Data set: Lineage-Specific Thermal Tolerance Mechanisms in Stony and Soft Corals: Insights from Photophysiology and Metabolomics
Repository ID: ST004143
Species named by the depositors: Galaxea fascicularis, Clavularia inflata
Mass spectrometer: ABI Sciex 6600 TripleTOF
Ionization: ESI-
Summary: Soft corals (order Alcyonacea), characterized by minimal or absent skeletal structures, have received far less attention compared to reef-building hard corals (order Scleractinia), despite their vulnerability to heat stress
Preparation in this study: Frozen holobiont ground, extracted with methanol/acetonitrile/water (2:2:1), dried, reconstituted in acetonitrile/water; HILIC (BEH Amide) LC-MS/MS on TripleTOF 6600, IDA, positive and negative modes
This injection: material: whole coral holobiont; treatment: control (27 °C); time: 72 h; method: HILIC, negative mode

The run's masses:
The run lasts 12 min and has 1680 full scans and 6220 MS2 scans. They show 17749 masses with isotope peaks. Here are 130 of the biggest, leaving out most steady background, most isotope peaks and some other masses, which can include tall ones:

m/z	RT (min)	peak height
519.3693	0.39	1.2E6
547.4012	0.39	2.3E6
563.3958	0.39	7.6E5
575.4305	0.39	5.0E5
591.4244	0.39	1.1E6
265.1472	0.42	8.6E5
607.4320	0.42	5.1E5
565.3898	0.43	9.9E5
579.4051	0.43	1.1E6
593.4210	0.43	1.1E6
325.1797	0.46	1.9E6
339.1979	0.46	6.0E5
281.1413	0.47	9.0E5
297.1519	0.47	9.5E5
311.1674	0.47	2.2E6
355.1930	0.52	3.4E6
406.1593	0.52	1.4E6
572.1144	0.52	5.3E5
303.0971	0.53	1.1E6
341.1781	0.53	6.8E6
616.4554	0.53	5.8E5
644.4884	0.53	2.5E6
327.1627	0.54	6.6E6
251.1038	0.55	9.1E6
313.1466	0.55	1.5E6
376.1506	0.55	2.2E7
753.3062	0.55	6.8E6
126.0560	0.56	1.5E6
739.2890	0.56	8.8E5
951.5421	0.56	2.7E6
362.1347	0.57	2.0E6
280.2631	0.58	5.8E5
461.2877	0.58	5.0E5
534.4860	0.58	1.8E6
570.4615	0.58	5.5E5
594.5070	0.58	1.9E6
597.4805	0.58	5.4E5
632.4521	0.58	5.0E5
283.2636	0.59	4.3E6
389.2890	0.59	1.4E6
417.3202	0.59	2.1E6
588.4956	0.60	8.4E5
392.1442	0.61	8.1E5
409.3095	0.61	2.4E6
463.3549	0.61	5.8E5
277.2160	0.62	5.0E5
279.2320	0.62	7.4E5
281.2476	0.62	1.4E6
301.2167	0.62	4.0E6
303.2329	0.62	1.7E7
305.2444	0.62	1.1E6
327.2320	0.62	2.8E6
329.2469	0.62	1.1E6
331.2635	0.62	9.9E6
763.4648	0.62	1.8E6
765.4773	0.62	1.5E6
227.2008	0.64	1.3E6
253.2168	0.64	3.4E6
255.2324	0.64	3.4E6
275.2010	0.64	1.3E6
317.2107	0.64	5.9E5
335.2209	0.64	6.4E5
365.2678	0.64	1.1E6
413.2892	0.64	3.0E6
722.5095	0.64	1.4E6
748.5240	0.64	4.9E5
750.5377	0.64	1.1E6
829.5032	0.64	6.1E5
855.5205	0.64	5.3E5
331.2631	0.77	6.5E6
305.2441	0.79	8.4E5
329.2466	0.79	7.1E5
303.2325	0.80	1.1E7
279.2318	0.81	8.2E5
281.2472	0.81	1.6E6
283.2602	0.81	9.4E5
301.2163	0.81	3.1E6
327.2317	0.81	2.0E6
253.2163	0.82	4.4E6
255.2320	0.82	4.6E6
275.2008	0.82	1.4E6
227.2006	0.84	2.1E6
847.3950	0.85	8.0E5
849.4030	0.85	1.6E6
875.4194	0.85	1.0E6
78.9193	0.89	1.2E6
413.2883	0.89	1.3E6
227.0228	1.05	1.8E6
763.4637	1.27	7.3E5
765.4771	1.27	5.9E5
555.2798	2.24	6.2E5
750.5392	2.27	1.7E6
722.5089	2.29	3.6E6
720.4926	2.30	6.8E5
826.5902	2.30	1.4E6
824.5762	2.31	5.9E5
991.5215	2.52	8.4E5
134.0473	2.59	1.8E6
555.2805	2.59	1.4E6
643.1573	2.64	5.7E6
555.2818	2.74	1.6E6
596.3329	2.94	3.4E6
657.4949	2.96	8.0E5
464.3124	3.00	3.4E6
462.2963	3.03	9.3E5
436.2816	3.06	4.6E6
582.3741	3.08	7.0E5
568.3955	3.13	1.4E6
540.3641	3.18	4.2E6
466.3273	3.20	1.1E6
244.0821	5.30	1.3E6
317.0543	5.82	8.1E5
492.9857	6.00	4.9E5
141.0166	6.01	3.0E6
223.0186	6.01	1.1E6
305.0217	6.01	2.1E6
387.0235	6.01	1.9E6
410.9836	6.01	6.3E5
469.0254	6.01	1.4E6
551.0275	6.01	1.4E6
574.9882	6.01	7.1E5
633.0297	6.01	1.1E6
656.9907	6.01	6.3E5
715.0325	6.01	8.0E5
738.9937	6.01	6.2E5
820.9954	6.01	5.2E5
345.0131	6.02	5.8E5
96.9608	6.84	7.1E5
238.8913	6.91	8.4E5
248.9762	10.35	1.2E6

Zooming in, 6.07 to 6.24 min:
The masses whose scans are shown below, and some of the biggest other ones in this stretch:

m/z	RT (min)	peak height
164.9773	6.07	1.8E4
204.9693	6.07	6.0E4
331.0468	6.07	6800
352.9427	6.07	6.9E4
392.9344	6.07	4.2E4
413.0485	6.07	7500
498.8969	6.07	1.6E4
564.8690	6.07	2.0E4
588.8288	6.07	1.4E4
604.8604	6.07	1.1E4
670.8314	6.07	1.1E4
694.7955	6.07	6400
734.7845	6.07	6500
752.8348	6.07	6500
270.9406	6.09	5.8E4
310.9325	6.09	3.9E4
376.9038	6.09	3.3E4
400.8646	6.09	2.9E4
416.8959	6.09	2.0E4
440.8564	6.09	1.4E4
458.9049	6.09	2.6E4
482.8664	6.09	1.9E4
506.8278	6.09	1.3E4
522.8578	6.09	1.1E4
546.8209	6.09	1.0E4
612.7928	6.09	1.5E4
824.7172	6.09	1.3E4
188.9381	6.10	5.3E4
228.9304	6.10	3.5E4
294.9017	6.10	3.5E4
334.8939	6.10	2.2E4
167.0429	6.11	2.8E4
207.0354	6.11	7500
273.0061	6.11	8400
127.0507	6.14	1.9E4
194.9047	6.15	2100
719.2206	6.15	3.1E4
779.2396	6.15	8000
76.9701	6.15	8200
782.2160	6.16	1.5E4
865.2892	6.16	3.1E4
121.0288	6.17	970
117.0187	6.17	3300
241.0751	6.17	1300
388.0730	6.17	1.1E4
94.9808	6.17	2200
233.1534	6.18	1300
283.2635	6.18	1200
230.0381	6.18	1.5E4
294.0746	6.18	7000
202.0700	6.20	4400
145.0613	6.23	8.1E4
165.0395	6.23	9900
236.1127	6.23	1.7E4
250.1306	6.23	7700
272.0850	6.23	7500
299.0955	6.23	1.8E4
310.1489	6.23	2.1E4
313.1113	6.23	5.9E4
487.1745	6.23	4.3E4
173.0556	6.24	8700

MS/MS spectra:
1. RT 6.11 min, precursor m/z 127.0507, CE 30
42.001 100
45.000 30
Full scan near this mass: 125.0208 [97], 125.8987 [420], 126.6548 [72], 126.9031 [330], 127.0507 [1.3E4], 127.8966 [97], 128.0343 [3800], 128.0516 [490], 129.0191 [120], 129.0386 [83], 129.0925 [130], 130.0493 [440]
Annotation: Composition C5H7N2O2-; not identified further. A better scan would help confirm this. Some main peaks are unassigned, so the spectrum may be mixed.

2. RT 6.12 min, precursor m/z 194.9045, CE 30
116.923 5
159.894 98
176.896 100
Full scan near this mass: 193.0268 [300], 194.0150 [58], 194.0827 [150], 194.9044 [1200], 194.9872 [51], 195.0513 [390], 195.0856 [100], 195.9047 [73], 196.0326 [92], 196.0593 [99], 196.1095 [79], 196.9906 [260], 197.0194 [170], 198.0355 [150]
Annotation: Likely inorganic or metal-containing ion. A better scan would help confirm this.

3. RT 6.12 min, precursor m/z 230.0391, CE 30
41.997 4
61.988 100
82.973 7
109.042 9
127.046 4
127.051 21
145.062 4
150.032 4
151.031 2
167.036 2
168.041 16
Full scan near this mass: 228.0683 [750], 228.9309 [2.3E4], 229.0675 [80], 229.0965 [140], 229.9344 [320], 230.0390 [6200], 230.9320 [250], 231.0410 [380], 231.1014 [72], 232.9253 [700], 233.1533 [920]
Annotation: Candidate ion formulas, none certain: C7H8N3O6-, score 0.35.

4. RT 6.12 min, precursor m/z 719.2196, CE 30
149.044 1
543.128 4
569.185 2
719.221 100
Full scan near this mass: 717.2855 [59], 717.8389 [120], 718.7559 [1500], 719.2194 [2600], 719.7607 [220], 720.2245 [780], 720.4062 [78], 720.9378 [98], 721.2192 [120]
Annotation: Ion formula probably C27H43O22-. A better scan would help confirm this.

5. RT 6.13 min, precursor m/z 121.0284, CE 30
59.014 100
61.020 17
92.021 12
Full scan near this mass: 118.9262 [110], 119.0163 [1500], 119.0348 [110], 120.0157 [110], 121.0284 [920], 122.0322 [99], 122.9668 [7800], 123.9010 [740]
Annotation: Composition C7H5O2-; not identified further. A better scan would help confirm this.

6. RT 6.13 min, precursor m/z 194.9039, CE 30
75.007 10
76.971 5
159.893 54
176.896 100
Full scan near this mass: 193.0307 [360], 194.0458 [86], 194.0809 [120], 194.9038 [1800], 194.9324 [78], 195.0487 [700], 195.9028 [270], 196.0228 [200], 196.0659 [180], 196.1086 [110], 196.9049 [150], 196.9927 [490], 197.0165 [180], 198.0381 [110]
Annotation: Likely inorganic or metal-containing ion.

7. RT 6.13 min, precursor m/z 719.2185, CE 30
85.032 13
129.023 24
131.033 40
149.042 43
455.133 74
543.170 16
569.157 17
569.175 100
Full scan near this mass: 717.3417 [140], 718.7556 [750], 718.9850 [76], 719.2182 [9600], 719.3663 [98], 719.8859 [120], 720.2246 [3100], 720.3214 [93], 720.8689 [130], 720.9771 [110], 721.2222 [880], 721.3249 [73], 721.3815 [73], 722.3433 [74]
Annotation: Ion formula probably C27H43O22-. A better scan would help confirm this.
Assigned peaks:
  131.033 = C5H7O4-
  543.170 = C24H31O14-
  569.157 = C18H33O20-
  569.175 = C22H33O17-
Ranked candidates for C27H44O22 [M-H]-:
  CC(C)C1OC(COC2OC(CO)C(O)C(OC3OC(C(=O)O)C(O)C(O)C3O)C2O)C(O)C(OC2OC(C(=O)O)C(O)C(O)C2O)C1O, p=12%
  other, p=88%

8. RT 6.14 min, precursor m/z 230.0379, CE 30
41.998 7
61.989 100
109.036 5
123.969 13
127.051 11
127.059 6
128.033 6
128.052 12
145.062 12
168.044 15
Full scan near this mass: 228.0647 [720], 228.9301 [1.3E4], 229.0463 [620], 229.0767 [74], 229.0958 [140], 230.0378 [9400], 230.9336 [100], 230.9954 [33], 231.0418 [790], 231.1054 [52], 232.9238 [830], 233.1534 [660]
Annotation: Candidate ion formulas, none certain: C7H8N3O6-, score 0.13.

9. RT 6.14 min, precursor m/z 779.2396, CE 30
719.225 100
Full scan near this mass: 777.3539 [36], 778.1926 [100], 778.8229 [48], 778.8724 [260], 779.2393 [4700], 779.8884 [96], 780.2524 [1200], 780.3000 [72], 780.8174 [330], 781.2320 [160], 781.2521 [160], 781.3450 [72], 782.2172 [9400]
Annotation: Elutes with scan 4, and the two masses fit one molecule, C27H44O22, as [M-H]- there and [M+CH3COO]- here. That would make the ion C29H47O24-.
Assigned peaks:
  719.225 = C27H43O22- (C2H4O2 lost)

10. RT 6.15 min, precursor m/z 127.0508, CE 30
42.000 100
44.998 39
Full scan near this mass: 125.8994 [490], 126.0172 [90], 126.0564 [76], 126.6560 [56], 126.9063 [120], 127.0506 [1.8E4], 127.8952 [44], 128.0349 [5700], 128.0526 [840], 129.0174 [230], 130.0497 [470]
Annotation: C5H7N2O2-; most likely C5H8N2O2 as [M-H]-. No structure assigned. A better scan would help confirm this.
Assigned peaks:
  42.000 = CNO- (C4H7NO lost)
  44.998 = CHO2- (C4H6N2 lost)
Ranked candidates for C5H8N2O2 [M-H]-:
  5,6-dihydro thymine, CC1CNC(=O)NC1=O, p=12%
  5,5-Dimethylhydantoin, CC1(C)NC(=O)NC1=O, p=7%
  other, p=81%

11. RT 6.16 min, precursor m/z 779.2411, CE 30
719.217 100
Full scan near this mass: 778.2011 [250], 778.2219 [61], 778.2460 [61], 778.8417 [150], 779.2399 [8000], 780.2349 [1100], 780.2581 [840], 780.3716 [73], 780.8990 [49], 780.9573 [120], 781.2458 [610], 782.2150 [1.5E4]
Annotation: Elutes with scan 4, and the two masses fit one molecule, C27H44O22, as [M-H]- there and [M+CH3COO]- here. The ion is then C29H47O24-.
Assigned peaks:
  719.217 = C27H43O22- (C2H4O2 lost)

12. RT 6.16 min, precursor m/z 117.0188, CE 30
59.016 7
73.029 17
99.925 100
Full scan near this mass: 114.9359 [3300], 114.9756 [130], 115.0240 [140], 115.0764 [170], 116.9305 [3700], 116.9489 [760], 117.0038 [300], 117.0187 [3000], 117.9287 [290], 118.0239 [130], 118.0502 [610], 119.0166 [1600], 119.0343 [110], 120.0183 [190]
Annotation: Composition C4H5O4-; not identified further. Some main peaks are unassigned, so the spectrum may be mixed. The spectrum may be mixed.

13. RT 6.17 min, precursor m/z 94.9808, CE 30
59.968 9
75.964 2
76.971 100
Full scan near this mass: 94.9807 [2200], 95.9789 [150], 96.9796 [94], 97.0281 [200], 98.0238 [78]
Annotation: Composition CH3O3S-; not identified further. A better scan would help confirm this.
Assigned peaks:
  76.971 = CHO2S- (H2O lost)
Ranked candidates for CH4O3S [M-H]-:
  Methanesulfonic acid, CS(=O)(=O)O, p=11%
  hydroxymethanesulfinic acid, O=S(O)CO, p=3%
  sulfanylmethanetriol, OC(O)(O)S, p=3%
  other, p=83%

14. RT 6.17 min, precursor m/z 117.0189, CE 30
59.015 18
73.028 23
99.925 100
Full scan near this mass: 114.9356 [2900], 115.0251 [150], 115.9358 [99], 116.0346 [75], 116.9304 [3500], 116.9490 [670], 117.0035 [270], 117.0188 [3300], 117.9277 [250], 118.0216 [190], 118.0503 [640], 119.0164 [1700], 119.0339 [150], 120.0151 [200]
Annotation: Composition C4H5O4-; not identified further. Some main peaks are unassigned, so the spectrum may be mixed. The spectrum may be mixed.

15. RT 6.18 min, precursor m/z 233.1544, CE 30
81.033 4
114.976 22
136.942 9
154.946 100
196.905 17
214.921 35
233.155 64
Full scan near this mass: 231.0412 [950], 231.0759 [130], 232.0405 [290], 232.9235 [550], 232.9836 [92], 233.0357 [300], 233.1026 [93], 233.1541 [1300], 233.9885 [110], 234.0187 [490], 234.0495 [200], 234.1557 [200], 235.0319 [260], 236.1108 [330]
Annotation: Likely inorganic or metal-containing ion. A better scan would help confirm this.

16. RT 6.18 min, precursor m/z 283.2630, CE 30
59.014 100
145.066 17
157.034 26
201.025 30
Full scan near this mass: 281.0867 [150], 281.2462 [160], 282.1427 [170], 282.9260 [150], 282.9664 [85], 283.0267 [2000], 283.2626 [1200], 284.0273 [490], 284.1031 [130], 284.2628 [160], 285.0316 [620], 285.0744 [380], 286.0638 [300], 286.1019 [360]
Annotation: C18H35O2-; most likely C18H36O2 as [M-H]-. No structure assigned.
Assigned peaks:
  59.014 = C2H3O2-
Ranked candidates for C18H36O2 [M-H]-:
  Palmityl acetate, CCCCCCCCCCCCCCCCOC(C)=O, p=27%
  other, p=73%

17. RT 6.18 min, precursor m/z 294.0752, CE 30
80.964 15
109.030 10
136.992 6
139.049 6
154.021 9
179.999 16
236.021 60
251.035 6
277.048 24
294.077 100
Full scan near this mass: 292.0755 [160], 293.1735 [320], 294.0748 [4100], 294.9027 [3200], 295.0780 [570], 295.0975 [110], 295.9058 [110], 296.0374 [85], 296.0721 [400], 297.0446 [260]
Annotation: Candidate ion formulas, none certain: C9H16N3O6S-, score 0.62. Top candidate: [M-H]- of C9H17N3O6S. Under C9H16N3O6S-: fragments: 277.048 C9H13N2O6S-, 251.035 C7H11N2O6S-, 236.021 C7H10NO6S-, 136.992 C3H5O4S-, 109.030 C6H5O2-, 80.964 HO3S-. Neutral losses: NH3 to 277.048.

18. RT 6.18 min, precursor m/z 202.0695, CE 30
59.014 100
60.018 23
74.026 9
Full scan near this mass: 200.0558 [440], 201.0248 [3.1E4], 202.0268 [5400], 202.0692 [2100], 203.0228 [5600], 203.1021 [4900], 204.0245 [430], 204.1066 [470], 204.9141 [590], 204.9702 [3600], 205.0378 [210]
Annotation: C8H12NO5-; most likely C8H13NO5 as [M-H]-. No structure assigned. A better scan would help confirm this. The spectrum may be mixed.
Assigned peaks:
  59.014 = C2H3O2-
  74.026 = C2H4NO2-

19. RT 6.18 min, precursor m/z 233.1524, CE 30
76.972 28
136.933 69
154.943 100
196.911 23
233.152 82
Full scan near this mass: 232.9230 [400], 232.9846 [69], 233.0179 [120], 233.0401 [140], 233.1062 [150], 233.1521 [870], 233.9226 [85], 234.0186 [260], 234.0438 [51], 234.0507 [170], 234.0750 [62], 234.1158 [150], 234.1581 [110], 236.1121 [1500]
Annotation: Likely inorganic or metal-containing ion. A better scan would help confirm this. The spectrum may be mixed.

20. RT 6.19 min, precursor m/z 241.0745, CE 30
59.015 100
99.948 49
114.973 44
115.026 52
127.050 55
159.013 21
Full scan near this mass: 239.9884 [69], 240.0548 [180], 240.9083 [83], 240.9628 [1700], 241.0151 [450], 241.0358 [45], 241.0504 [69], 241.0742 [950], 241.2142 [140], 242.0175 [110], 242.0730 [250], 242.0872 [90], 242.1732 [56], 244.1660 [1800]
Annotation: Candidate ion formulas, none certain: C9H13N4O2S-, score 0.71. Top candidate: [M-H]- of C9H14N4O2S. Under C9H13N4O2S-: fragment formulas: 127.050 C5H7N2O2-, 59.015 C2H3O2-. The spectrum may be mixed.

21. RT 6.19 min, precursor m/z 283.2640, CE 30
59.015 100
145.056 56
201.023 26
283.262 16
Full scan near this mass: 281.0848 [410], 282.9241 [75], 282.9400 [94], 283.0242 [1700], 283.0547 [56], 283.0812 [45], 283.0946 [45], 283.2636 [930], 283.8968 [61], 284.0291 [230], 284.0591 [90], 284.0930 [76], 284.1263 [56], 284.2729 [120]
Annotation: C18H35O2-; most likely C18H36O2 as [M-H]-. No structure assigned. The spectrum may be mixed.
Assigned peaks:
  59.015 = C2H3O2-
  283.262 = C18H35O2- precursor
Ranked candidates for C18H36O2 [M-H]-:
  Palmityl acetate, CCCCCCCCCCCCCCCCOC(C)=O, p=35%
  other, p=65%

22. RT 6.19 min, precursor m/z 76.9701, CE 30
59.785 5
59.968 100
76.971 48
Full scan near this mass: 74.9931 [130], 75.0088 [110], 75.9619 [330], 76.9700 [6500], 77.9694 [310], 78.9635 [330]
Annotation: Composition CHO2S-; not identified further. This ion alone may not settle the call.

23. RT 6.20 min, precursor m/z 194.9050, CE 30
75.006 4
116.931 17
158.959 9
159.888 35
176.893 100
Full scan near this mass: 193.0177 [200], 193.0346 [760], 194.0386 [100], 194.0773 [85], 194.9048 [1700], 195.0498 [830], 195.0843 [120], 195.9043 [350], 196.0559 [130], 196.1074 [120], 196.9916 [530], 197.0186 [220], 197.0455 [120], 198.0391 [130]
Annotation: Likely inorganic or metal-containing ion.

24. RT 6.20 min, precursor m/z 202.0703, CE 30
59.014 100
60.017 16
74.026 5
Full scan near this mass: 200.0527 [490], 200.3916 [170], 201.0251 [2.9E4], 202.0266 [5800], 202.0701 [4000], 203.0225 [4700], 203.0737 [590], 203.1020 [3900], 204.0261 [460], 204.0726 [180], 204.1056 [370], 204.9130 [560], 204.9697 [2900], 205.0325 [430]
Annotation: C8H12NO5-; most likely C8H13NO5 as [M-H]-. No structure assigned. A better scan would help confirm this. The spectrum may be mixed.
Assigned peaks:
  59.014 = C2H3O2-
  74.026 = C2H4NO2-

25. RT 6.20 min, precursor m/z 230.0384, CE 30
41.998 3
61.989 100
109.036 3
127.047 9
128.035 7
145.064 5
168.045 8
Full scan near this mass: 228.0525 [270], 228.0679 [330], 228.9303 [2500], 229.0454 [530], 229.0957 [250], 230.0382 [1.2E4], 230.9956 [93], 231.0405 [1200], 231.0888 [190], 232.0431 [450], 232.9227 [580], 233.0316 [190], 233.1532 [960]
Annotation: Candidate ion formulas, none certain: C7H8N3O6-, score 0.12.

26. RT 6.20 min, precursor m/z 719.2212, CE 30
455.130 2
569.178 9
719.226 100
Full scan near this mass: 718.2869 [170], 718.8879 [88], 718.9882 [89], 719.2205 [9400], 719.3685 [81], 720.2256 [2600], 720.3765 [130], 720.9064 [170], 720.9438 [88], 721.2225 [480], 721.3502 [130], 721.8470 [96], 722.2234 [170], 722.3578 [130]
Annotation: Ion formula probably C27H43O22-. A better scan would help confirm this.

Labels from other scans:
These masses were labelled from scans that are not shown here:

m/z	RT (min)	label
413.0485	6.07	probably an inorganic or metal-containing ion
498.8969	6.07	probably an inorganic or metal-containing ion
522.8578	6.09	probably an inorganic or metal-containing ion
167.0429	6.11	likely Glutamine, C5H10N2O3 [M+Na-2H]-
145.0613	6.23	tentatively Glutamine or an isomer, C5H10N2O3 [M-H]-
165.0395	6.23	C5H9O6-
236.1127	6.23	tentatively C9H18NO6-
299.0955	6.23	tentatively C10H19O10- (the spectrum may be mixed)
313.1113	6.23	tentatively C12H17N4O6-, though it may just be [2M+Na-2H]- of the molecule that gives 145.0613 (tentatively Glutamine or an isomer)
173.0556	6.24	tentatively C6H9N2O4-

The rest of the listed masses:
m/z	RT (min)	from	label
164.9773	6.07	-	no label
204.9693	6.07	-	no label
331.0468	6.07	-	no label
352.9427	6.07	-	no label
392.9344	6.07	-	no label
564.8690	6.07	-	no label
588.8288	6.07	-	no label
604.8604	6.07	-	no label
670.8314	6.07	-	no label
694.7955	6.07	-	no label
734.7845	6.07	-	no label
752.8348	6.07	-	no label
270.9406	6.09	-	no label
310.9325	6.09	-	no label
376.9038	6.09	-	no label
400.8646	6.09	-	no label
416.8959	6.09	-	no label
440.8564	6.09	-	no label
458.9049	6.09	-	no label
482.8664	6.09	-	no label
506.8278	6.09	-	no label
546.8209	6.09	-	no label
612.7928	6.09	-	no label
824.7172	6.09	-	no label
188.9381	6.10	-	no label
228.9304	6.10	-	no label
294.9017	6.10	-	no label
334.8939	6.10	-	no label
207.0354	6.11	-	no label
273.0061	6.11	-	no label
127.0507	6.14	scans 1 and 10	probably C5H8N2O2 [M-H]-
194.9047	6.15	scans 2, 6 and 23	probably an inorganic or metal-containing ion
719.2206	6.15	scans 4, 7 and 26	tentatively C27H43O22-, which with 779.2396 and 782.2160 fits [M-H]- of C27H44O22
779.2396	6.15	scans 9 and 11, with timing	probably [M+CH3COO]- of the molecule that gives 719.2206 (tentatively C27H44O22)
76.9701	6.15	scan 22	probably CHO2S-
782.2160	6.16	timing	probably [M+NO3]- of the molecule that gives 719.2206 (tentatively C27H44O22)
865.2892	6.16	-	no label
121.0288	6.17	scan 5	probably C7H5O2-
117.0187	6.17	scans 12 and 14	probably C4H5O4- (the spectrum may be mixed)
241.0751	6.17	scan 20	no label
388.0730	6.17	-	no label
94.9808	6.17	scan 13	probably CH3O3S-
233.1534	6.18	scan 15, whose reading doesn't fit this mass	no label
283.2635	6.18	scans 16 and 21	probably C18H36O2 [M-H]-
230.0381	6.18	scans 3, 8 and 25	no label
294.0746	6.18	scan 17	no label
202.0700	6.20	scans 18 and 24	probably C8H13NO5 [M-H]- (the spectrum may be mixed)
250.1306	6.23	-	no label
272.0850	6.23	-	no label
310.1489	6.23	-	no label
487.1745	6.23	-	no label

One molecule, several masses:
- At 6.15 min, 3 masses probably come from one molecule, C27H44O22: 719.2206 [M-H]-, 779.2396 [M+CH3COO]- and 782.2160 [M+NO3]-.